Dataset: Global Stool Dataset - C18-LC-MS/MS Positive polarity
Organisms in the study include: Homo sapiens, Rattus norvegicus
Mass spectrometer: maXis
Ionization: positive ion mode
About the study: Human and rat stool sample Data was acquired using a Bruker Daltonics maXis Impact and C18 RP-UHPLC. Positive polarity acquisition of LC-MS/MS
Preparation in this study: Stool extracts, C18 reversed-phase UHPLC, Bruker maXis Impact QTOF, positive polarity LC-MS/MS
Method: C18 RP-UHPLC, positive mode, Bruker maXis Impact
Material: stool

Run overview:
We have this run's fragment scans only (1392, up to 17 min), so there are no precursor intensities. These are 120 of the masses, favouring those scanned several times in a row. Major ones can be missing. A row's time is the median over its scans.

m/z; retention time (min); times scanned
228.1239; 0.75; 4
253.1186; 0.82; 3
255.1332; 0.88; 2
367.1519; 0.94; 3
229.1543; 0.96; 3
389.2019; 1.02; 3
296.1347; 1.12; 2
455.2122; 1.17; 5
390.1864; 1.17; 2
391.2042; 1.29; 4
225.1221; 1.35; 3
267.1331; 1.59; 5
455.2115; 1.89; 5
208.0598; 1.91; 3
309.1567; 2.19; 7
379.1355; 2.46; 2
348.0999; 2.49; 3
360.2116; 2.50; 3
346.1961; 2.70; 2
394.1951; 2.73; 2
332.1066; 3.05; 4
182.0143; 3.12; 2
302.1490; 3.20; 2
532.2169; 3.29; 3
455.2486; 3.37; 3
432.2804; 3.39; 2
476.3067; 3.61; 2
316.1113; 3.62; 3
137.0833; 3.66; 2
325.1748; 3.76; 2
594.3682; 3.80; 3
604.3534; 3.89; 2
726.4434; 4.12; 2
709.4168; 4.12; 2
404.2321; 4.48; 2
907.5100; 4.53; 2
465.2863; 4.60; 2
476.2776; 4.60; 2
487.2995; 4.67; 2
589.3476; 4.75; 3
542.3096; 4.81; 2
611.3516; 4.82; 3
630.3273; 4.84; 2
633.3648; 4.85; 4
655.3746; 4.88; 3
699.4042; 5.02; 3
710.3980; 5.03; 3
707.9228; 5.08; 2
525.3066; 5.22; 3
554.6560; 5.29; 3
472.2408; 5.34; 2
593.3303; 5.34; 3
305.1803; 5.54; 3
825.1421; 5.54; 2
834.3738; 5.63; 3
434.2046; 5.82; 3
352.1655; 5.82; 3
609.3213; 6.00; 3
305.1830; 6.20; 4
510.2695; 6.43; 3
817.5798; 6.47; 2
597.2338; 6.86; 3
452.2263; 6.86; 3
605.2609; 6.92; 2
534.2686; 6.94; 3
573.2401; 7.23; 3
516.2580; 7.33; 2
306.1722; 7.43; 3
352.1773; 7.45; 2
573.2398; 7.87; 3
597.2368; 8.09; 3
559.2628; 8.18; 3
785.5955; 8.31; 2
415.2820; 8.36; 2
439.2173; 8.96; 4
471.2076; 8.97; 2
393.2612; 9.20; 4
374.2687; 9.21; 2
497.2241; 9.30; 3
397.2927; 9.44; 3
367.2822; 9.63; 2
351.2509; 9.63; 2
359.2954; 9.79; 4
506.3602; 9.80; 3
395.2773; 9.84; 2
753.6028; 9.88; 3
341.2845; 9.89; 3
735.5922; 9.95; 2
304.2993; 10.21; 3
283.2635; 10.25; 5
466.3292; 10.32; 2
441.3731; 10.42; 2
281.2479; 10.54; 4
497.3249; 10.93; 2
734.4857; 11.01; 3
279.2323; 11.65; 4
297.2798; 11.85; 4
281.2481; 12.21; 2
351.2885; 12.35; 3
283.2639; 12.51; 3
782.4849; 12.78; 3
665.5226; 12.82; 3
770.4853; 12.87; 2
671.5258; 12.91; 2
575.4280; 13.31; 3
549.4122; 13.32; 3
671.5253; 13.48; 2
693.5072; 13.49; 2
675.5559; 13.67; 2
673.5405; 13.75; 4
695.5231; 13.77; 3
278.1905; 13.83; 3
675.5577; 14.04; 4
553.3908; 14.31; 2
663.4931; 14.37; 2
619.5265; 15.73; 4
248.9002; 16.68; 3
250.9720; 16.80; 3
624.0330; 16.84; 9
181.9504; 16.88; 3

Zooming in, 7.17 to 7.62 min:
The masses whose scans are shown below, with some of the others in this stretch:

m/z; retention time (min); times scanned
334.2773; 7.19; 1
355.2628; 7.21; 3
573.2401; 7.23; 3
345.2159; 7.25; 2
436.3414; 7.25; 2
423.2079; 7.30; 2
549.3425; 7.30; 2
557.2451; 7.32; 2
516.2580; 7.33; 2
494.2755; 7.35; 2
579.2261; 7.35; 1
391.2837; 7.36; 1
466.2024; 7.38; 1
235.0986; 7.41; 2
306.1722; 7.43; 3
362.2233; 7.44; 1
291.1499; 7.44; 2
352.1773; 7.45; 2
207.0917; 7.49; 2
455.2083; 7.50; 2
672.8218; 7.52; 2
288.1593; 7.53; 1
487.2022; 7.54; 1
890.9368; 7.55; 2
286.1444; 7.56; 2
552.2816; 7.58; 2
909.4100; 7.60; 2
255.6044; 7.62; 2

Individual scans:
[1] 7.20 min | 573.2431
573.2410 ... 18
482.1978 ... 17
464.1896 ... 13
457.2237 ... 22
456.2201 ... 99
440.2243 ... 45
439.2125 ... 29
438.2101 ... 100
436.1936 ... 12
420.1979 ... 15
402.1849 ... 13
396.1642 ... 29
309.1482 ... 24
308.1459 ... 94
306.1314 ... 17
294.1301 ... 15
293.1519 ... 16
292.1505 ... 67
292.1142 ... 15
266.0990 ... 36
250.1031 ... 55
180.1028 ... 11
Best ion formula, uncertain: C33H34FN2O6+. Estimated probability 0.58.
Fragment ions:
  250.1031 C17H13FN+
  266.0990 C17H13FNO+
  292.1142 C19H15FNO+
  292.1505 C20H19FN+
  294.1301 C19H17FNO+
  306.1314 C16H20NO5+
  308.1459 C20H19FNO+
  396.1642 C26H21FN2O+•
  464.1896 C30H25FN2O2+•
  573.2410 C33H34FN2O6+ (precursor)

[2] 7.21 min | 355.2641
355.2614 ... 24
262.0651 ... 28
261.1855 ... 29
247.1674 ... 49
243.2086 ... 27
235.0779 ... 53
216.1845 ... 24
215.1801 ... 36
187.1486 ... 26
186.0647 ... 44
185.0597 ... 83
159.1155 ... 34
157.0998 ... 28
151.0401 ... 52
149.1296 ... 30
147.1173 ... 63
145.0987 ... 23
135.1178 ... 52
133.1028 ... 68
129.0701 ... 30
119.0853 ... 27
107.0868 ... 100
Best ion formula, uncertain: C24H35O2+.

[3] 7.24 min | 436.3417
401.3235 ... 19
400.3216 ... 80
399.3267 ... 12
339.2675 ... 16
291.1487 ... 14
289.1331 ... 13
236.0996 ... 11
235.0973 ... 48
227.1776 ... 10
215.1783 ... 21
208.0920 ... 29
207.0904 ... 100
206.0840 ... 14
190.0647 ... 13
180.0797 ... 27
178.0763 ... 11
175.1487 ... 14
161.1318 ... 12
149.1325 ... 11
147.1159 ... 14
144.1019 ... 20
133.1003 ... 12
Ion C26H46NO4+, likely [M+H]+ of C26H45NO4; structure open. Estimated probability 0.95.
Fragment ions:
  133.1003 C10H13+
  144.1019 C7H14NO2+
  147.1159 C11H15+
  149.1325 C11H17+
  161.1318 C12H17+
  175.1487 C13H19+
  178.0763 C14H10+•
  180.0797 C13H10N+
  215.1783 C16H23+
  235.0973 C13H15O4+
  339.2675 C24H35O+
  400.3216 C26H42NO2+

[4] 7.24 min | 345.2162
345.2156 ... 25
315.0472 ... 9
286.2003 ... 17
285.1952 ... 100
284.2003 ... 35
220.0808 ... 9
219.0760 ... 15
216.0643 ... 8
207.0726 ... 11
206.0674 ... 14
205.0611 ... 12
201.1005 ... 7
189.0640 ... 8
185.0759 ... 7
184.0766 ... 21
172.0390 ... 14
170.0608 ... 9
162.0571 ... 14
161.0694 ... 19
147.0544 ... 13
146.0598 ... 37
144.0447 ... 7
Ion C20H29N2O3+, likely [M+H]+ of C20H28N2O3; structure open. Estimated probability 0.83.
Fragment ions:
  144.0447 C9H6NO+
  146.0598 C9H8NO+
  147.0544 C8H7N2O+
  170.0608 C11H8NO+
  172.0390 C10H6NO2+
  184.0766 C12H10NO+
  205.0611 C10H9N2O3+
  206.0674 C10H10N2O3+•
  216.0643 C12H10NO3+
  219.0760 C11H11N2O3+
  284.2003 C19H26NO+
  285.1952 C18H25N2O+
  345.2156 C20H29N2O3+ (precursor)

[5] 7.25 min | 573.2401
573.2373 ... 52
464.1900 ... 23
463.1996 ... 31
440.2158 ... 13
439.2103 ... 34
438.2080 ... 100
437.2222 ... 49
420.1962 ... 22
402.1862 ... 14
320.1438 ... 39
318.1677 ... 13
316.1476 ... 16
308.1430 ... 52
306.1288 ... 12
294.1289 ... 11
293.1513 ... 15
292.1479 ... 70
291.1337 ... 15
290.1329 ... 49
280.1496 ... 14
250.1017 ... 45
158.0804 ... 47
Best ion formula, uncertain: C33H34FN2O6+. Estimated probability 0.70. Class: Pyrroles. This scan alone may not settle the call.
Fragment ions:
  158.0804 C7H12NO3+
  250.1017 C17H13FN+
  280.1496 C19H19FN+
  290.1329 C20H17FN+
  292.1479 C20H19FN+
  316.1476 C22H19FN+
  318.1677 C18H24NO4+
  464.1900 C30H25FN2O2+•
  573.2373 C33H34FN2O6+ (precursor)

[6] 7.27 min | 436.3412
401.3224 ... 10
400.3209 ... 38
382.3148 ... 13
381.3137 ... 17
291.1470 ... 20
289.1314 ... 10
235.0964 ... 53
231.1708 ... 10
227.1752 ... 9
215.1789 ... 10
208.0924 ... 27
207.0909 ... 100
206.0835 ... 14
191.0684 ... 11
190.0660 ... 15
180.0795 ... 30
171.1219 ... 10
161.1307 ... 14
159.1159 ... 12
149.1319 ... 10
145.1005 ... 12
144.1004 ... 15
Ion C26H46NO4+, likely [M+H]+ of C26H45NO4; structure open.

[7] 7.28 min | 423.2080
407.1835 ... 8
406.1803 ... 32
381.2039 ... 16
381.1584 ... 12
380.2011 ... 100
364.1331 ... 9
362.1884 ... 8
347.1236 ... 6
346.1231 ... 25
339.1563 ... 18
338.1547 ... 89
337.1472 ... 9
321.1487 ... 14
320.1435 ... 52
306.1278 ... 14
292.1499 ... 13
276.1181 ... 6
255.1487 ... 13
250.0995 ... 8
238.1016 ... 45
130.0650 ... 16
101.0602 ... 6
Mass differences fit NH3 to 406.1803, HNCO to 380.2011. Low-mass fragments fit 130.0650 C9H8N+, 101.0602 C5H9O2+.

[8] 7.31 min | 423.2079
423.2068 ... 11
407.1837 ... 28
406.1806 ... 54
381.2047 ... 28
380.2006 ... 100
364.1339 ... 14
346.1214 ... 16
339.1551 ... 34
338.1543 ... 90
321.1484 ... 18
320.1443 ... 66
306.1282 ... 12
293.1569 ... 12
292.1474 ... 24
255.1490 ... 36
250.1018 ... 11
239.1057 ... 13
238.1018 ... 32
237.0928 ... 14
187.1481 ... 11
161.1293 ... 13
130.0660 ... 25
Mass differences fit NH3 to 406.1806, HNCO to 380.2006, C3H9N to 364.1339. Low-mass fragments fit 130.0660 C9H8N+.

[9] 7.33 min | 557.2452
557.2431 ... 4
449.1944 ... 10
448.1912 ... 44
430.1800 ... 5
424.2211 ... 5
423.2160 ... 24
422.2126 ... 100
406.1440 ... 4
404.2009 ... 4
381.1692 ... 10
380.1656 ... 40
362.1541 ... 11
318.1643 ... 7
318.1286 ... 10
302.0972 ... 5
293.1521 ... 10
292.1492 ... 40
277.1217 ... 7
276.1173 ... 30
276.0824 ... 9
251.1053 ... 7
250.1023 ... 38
[M+H]+ of C33H33FN2O5; a weak lead is O-Hydroxyatorvastatin lactone, CC(C)c1c(C(=O)Nc2ccccc2O)c(-c2ccccc2)c(-c2ccc(F)cc2)n1CCC1CC(O)CC(=O)O1 or something close to it. Estimated probability 0.51. Class: Pyrroles.
Structure candidates for C33H33FN2O5 [M+H]+, most likely first:
  O-Hydroxyatorvastatin lactone, CC(C)c1c(C(=O)Nc2ccccc2O)c(-c2ccccc2)c(-c2ccc(F)cc2)n1CCC1CC(O)CC(=O)O1 0.14
  P-Hydroxyatorvastatin lactone, CC(C)c1c(C(=O)Nc2ccc(O)cc2)c(-c2ccccc2)c(-c2ccc(F)cc2)n1CCC1CC(O)CC(=O)O1 0.09
  other 0.77
Fragment ions:
  250.1023 C17H13FN+
  276.0824 C18H11FNO+
  276.1173 C19H15FN+
  292.1492 C20H19FN+
  318.1643 C22H21FN+
  557.2431 C33H34FN2O5+ (precursor)

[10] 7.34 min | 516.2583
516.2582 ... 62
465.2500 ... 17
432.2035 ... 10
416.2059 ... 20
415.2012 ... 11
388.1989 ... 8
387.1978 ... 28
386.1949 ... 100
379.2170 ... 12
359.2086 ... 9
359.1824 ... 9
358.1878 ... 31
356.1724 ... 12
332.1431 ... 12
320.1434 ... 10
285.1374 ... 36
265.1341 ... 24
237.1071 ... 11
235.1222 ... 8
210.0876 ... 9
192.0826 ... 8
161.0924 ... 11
No annotation.

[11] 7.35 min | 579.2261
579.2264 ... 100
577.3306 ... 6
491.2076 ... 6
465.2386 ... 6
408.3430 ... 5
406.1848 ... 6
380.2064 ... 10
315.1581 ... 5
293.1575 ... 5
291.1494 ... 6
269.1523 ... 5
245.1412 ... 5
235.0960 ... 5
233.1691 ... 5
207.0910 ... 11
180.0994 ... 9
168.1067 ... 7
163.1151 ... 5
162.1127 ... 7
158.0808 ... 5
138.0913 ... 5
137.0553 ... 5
Appears at about the same time as scan 9, and the two masses fit one molecule, C33H33FN2O5, as [M+H]+ there and [M+Na]+ here. That would make the ion C33H33FN2NaO5+.
Fragment ions:
  137.0553 C3H9N2O4+
  158.0808 C7H12NO3+
  162.1127 C7H16NO3+
  180.0994 C8H15NNaO2+
  233.1691 C16H22F+
  245.1412 C13H19FN2Na+
  579.2264 C33H33FN2NaO5+ (precursor)

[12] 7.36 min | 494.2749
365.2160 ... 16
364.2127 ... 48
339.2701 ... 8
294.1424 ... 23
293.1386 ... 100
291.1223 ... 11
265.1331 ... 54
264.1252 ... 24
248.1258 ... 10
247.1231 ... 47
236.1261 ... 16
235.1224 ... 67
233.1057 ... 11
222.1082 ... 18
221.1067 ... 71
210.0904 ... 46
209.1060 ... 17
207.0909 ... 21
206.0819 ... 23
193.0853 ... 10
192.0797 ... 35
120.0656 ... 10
Low-mass fragments fit 120.0656 C4H10NO3+.

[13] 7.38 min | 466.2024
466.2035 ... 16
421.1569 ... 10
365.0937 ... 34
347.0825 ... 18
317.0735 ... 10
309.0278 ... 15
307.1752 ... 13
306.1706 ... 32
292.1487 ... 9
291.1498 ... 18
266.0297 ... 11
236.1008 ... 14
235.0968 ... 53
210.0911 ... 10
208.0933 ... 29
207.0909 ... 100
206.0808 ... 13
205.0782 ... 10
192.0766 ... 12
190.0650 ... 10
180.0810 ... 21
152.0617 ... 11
Best ion formula, uncertain: C23H28N7O2S+. Estimated probability 0.61.
Fragment ions:
  192.0766 C9H10N3O2+
  205.0782 C11H13N2S+
  210.0911 C14H12NO+
  291.1498 C19H19N2O+
  317.0735 C19H13N2OS+
  365.0937 C18H15N5O2S+•
  421.1569 C22H23N5O2S+•
  466.2035 C23H28N7O2S+ (precursor)

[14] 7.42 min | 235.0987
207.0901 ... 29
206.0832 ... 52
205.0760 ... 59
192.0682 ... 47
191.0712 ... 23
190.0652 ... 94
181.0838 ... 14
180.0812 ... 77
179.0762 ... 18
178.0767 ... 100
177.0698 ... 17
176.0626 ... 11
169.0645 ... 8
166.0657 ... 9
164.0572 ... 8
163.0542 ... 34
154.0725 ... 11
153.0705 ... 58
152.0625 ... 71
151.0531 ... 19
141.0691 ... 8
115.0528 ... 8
Ion C14H11N4+, likely [M+H]+ of C14H10N4; structure open.

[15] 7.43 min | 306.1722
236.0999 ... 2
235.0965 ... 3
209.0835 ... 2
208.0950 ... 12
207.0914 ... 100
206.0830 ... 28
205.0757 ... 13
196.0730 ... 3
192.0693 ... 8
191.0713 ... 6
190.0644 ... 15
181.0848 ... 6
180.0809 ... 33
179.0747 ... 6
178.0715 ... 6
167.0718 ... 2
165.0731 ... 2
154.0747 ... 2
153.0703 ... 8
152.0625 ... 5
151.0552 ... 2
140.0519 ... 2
Ion C18H20N5+, likely [M+H]+ of C18H19N5; structure open. Estimated probability 0.88.
Fragment ions:
  153.0703 C12H9+
  180.0809 C13H10N+
  190.0644 C14H8N+
  205.0757 C14H9N2+
  206.0830 C14H10N2+•
  207.0914 C14H11N2+

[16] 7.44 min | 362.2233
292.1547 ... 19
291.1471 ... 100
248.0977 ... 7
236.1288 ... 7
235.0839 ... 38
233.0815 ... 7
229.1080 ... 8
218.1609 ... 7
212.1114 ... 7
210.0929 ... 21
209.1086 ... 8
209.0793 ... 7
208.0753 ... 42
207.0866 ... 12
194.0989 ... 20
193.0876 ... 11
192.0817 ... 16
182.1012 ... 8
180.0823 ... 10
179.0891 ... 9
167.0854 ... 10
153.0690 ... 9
Unknown.

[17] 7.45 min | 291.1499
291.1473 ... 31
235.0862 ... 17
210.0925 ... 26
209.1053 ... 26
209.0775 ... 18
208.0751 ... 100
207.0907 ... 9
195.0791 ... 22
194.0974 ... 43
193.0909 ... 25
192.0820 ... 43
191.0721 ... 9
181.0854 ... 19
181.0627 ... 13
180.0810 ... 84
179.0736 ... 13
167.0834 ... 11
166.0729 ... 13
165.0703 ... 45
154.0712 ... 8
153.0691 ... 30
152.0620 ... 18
Mass differences fit C4H8 to 235.0862. Tentative formulas, best first: C19H19N2O+, score 0.62. Top candidate: [M+H]+ of C19H18N2O. If C19H19N2O+: assigned ions: 235.0862 C15H11N2O+, 208.0751 C14H10NO+, 207.0907 C14H11N2+, 195.0791 C14H11O+, 194.0974 C14H12N+, 180.0810 C13H10N+, 165.0703 C13H9+, 153.0691 C12H9+.

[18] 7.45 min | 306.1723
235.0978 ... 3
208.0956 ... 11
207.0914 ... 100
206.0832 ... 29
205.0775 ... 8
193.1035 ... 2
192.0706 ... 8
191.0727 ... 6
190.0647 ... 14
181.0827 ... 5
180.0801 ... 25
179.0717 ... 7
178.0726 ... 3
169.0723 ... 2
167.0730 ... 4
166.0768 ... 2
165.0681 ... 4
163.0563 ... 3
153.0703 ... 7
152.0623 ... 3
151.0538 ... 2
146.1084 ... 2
Ion C18H20N5+, likely [M+H]+ of C18H19N5; structure open. Estimated probability 0.88. Class: Benzene and substituted derivatives.
Fragment ions:
  153.0703 C12H9+
  180.0801 C13H10N+
  190.0647 C14H8N+
  206.0832 C14H10N2+•
  207.0914 C14H11N2+

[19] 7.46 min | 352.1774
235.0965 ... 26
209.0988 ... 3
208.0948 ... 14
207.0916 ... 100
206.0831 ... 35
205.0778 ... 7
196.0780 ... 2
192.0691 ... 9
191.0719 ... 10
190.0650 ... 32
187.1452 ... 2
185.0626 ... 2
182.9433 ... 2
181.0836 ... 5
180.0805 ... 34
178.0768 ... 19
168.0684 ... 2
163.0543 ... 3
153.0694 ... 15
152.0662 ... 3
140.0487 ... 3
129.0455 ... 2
[M+H]+ of C19H21N5O2; best candidate, uncertain: CC(C)C(NCc1ccc(-c2ccccc2-c2nn[nH]n2)cc1)C(=O)O. Estimated probability 0.61.
Structure candidates for C19H21N5O2 [M+H]+, most likely first:
  CC(C)C(NCc1ccc(-c2ccccc2-c2nn[nH]n2)cc1)C(=O)O 0.61
  other 0.39
Fragment ions:
  153.0694 C12H9+
  178.0768 C14H10+•
  180.0805 C13H10N+
  190.0650 C14H8N+
  191.0719 C14H9N+•
  206.0831 C14H10N2+•
  207.0916 C14H11N2+
  235.0965 C14H11N4+

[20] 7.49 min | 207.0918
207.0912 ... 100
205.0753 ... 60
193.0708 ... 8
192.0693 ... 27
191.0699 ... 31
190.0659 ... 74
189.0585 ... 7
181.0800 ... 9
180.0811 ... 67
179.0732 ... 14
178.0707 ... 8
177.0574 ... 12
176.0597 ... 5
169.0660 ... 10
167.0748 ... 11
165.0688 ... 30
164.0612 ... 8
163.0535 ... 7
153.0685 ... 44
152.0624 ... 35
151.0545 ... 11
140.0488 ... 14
Ion formula C14H11N2+; adduct and structure open. Estimated probability 1.00.
Fragment ions:
  140.0488 C10H6N+
  151.0545 C12H7+
  152.0624 C12H8+•
  163.0535 C13H7+
  164.0612 C13H8+•
  165.0688 C13H9+
  177.0574 C13H7N+•
  179.0732 C13H9N+•
  180.0811 C13H10N+
  190.0659 C14H8N+
  207.0912 C14H11N2+ (precursor)

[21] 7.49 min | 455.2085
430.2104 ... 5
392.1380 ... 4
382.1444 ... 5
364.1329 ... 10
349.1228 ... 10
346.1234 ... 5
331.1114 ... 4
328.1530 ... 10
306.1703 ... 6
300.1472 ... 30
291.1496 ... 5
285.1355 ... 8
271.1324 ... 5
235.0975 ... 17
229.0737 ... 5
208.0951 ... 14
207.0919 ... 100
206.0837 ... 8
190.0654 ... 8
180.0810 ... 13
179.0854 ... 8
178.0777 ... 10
Tentative formulas, best first: C27H27N4O3+, score 0.10.

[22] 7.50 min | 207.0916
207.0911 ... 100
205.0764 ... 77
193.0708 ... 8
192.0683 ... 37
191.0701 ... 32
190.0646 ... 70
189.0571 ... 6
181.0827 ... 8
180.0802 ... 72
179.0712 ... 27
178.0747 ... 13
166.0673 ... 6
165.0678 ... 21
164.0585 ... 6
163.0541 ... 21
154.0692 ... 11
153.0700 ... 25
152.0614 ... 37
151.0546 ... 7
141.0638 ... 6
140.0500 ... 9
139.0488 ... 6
Ion formula C14H11N2+; adduct and structure open. Estimated probability 1.00.
Fragment ions:
  140.0500 C10H6N+
  151.0546 C12H7+
  152.0614 C12H8+•
  153.0700 C12H9+
  163.0541 C13H7+
  180.0802 C13H10N+
  190.0646 C14H8N+
  192.0683 C13H8N2+•
  207.0911 C14H11N2+ (precursor)

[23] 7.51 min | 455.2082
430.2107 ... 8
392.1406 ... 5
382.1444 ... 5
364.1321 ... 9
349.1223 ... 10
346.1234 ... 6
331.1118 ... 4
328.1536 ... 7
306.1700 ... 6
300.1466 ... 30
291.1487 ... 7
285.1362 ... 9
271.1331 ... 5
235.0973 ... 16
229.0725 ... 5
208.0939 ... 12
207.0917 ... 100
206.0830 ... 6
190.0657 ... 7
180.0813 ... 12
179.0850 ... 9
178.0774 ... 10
Tentative formulas, best first: C27H27N4O3+, score 0.11.

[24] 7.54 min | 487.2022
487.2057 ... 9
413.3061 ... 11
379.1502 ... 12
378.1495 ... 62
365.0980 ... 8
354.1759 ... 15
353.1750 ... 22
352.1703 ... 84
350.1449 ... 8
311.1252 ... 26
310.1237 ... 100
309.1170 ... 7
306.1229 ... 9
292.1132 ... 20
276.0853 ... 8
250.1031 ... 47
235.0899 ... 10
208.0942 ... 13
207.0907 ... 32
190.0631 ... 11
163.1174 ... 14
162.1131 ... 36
Low-mass fragments fit 162.1131 C7H16NO3+.

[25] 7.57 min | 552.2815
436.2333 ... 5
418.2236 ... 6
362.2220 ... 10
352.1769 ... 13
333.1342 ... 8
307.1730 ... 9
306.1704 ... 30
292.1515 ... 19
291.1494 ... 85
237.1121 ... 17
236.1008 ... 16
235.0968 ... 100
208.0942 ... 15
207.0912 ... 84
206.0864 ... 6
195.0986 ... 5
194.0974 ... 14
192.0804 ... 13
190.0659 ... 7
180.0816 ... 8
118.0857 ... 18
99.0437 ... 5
Best ion formula, uncertain: C29H38N5O6+. Estimated probability 0.59.
Fragment ions:
  99.0437 C5H7O2+
  118.0857 C5H12NO2+
  180.0816 C13H10N+
  190.0659 C14H8N+
  192.0804 C14H10N+
  194.0974 C14H12N+
  207.0912 C14H11N2+
  291.1494 C19H19N2O+
  362.2220 C23H28N3O+
  436.2333 C24H30N5O3+

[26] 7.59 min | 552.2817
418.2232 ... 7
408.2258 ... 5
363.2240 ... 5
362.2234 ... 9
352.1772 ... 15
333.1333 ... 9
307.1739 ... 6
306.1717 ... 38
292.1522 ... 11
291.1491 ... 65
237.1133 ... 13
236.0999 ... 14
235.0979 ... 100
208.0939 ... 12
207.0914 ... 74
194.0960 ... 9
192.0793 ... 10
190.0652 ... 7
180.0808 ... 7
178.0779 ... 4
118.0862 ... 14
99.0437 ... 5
Best ion formula, uncertain: C29H38N5O6+. Estimated probability 0.59.
Fragment ions:
  99.0437 C5H7O2+
  118.0862 C5H12NO2+
  180.0808 C13H10N+
  190.0652 C14H8N+
  192.0793 C14H10N+
  194.0960 C14H12N+
  207.0914 C14H11N2+
  235.0979 C14H11N4+
  291.1491 C19H19N2O+
  306.1717 C18H20N5+
  362.2234 C23H28N3O+
  363.2240 C15H31N4O6+

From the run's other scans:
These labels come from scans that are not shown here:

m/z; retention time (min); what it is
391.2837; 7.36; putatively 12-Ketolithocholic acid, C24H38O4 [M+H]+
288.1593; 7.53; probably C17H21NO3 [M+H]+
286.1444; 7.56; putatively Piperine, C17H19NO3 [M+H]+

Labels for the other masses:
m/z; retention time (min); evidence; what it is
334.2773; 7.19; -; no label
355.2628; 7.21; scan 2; tentatively C24H35O2+
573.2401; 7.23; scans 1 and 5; tentatively C33H34FN2O6+
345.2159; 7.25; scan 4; probably C20H28N2O3 [M+H]+
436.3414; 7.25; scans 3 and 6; probably C26H45NO4 [M+H]+
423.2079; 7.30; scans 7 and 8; no label
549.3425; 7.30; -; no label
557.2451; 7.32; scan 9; tentatively O-Hydroxyatorvastatin lactone or an isomer, C33H33FN2O5 [M+H]+
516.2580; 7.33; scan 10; no label
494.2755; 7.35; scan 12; no label
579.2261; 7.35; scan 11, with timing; probably [M+Na]+ of the molecule that gives 557.2451 (tentatively O-Hydroxyatorvastatin lactone or an isomer)
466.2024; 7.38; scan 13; tentatively C23H28N7O2S+
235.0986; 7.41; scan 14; probably C14H10N4 [M+H]+
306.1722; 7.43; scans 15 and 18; probably C18H19N5 [M+H]+
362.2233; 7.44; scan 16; no label
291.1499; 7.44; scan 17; no label
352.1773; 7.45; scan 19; tentatively CC(C)C(NCc1ccc(-c2ccccc2-c2nn[nH]n2)cc1)C(=O)O, C19H21N5O2 [M+H]+
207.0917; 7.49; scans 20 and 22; C14H11N2+
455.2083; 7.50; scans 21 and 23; no label
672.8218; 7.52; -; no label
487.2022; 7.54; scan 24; no label
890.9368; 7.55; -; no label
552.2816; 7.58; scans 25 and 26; tentatively C29H38N5O6+
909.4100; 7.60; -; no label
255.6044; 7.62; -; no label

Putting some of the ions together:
- At 7.32 min, 2 masses probably come from one molecule, tentatively O-Hydroxyatorvastatin lactone or an isomer (C33H33FN2O5): 557.2451 [M+H]+ and 579.2261 [M+Na]+.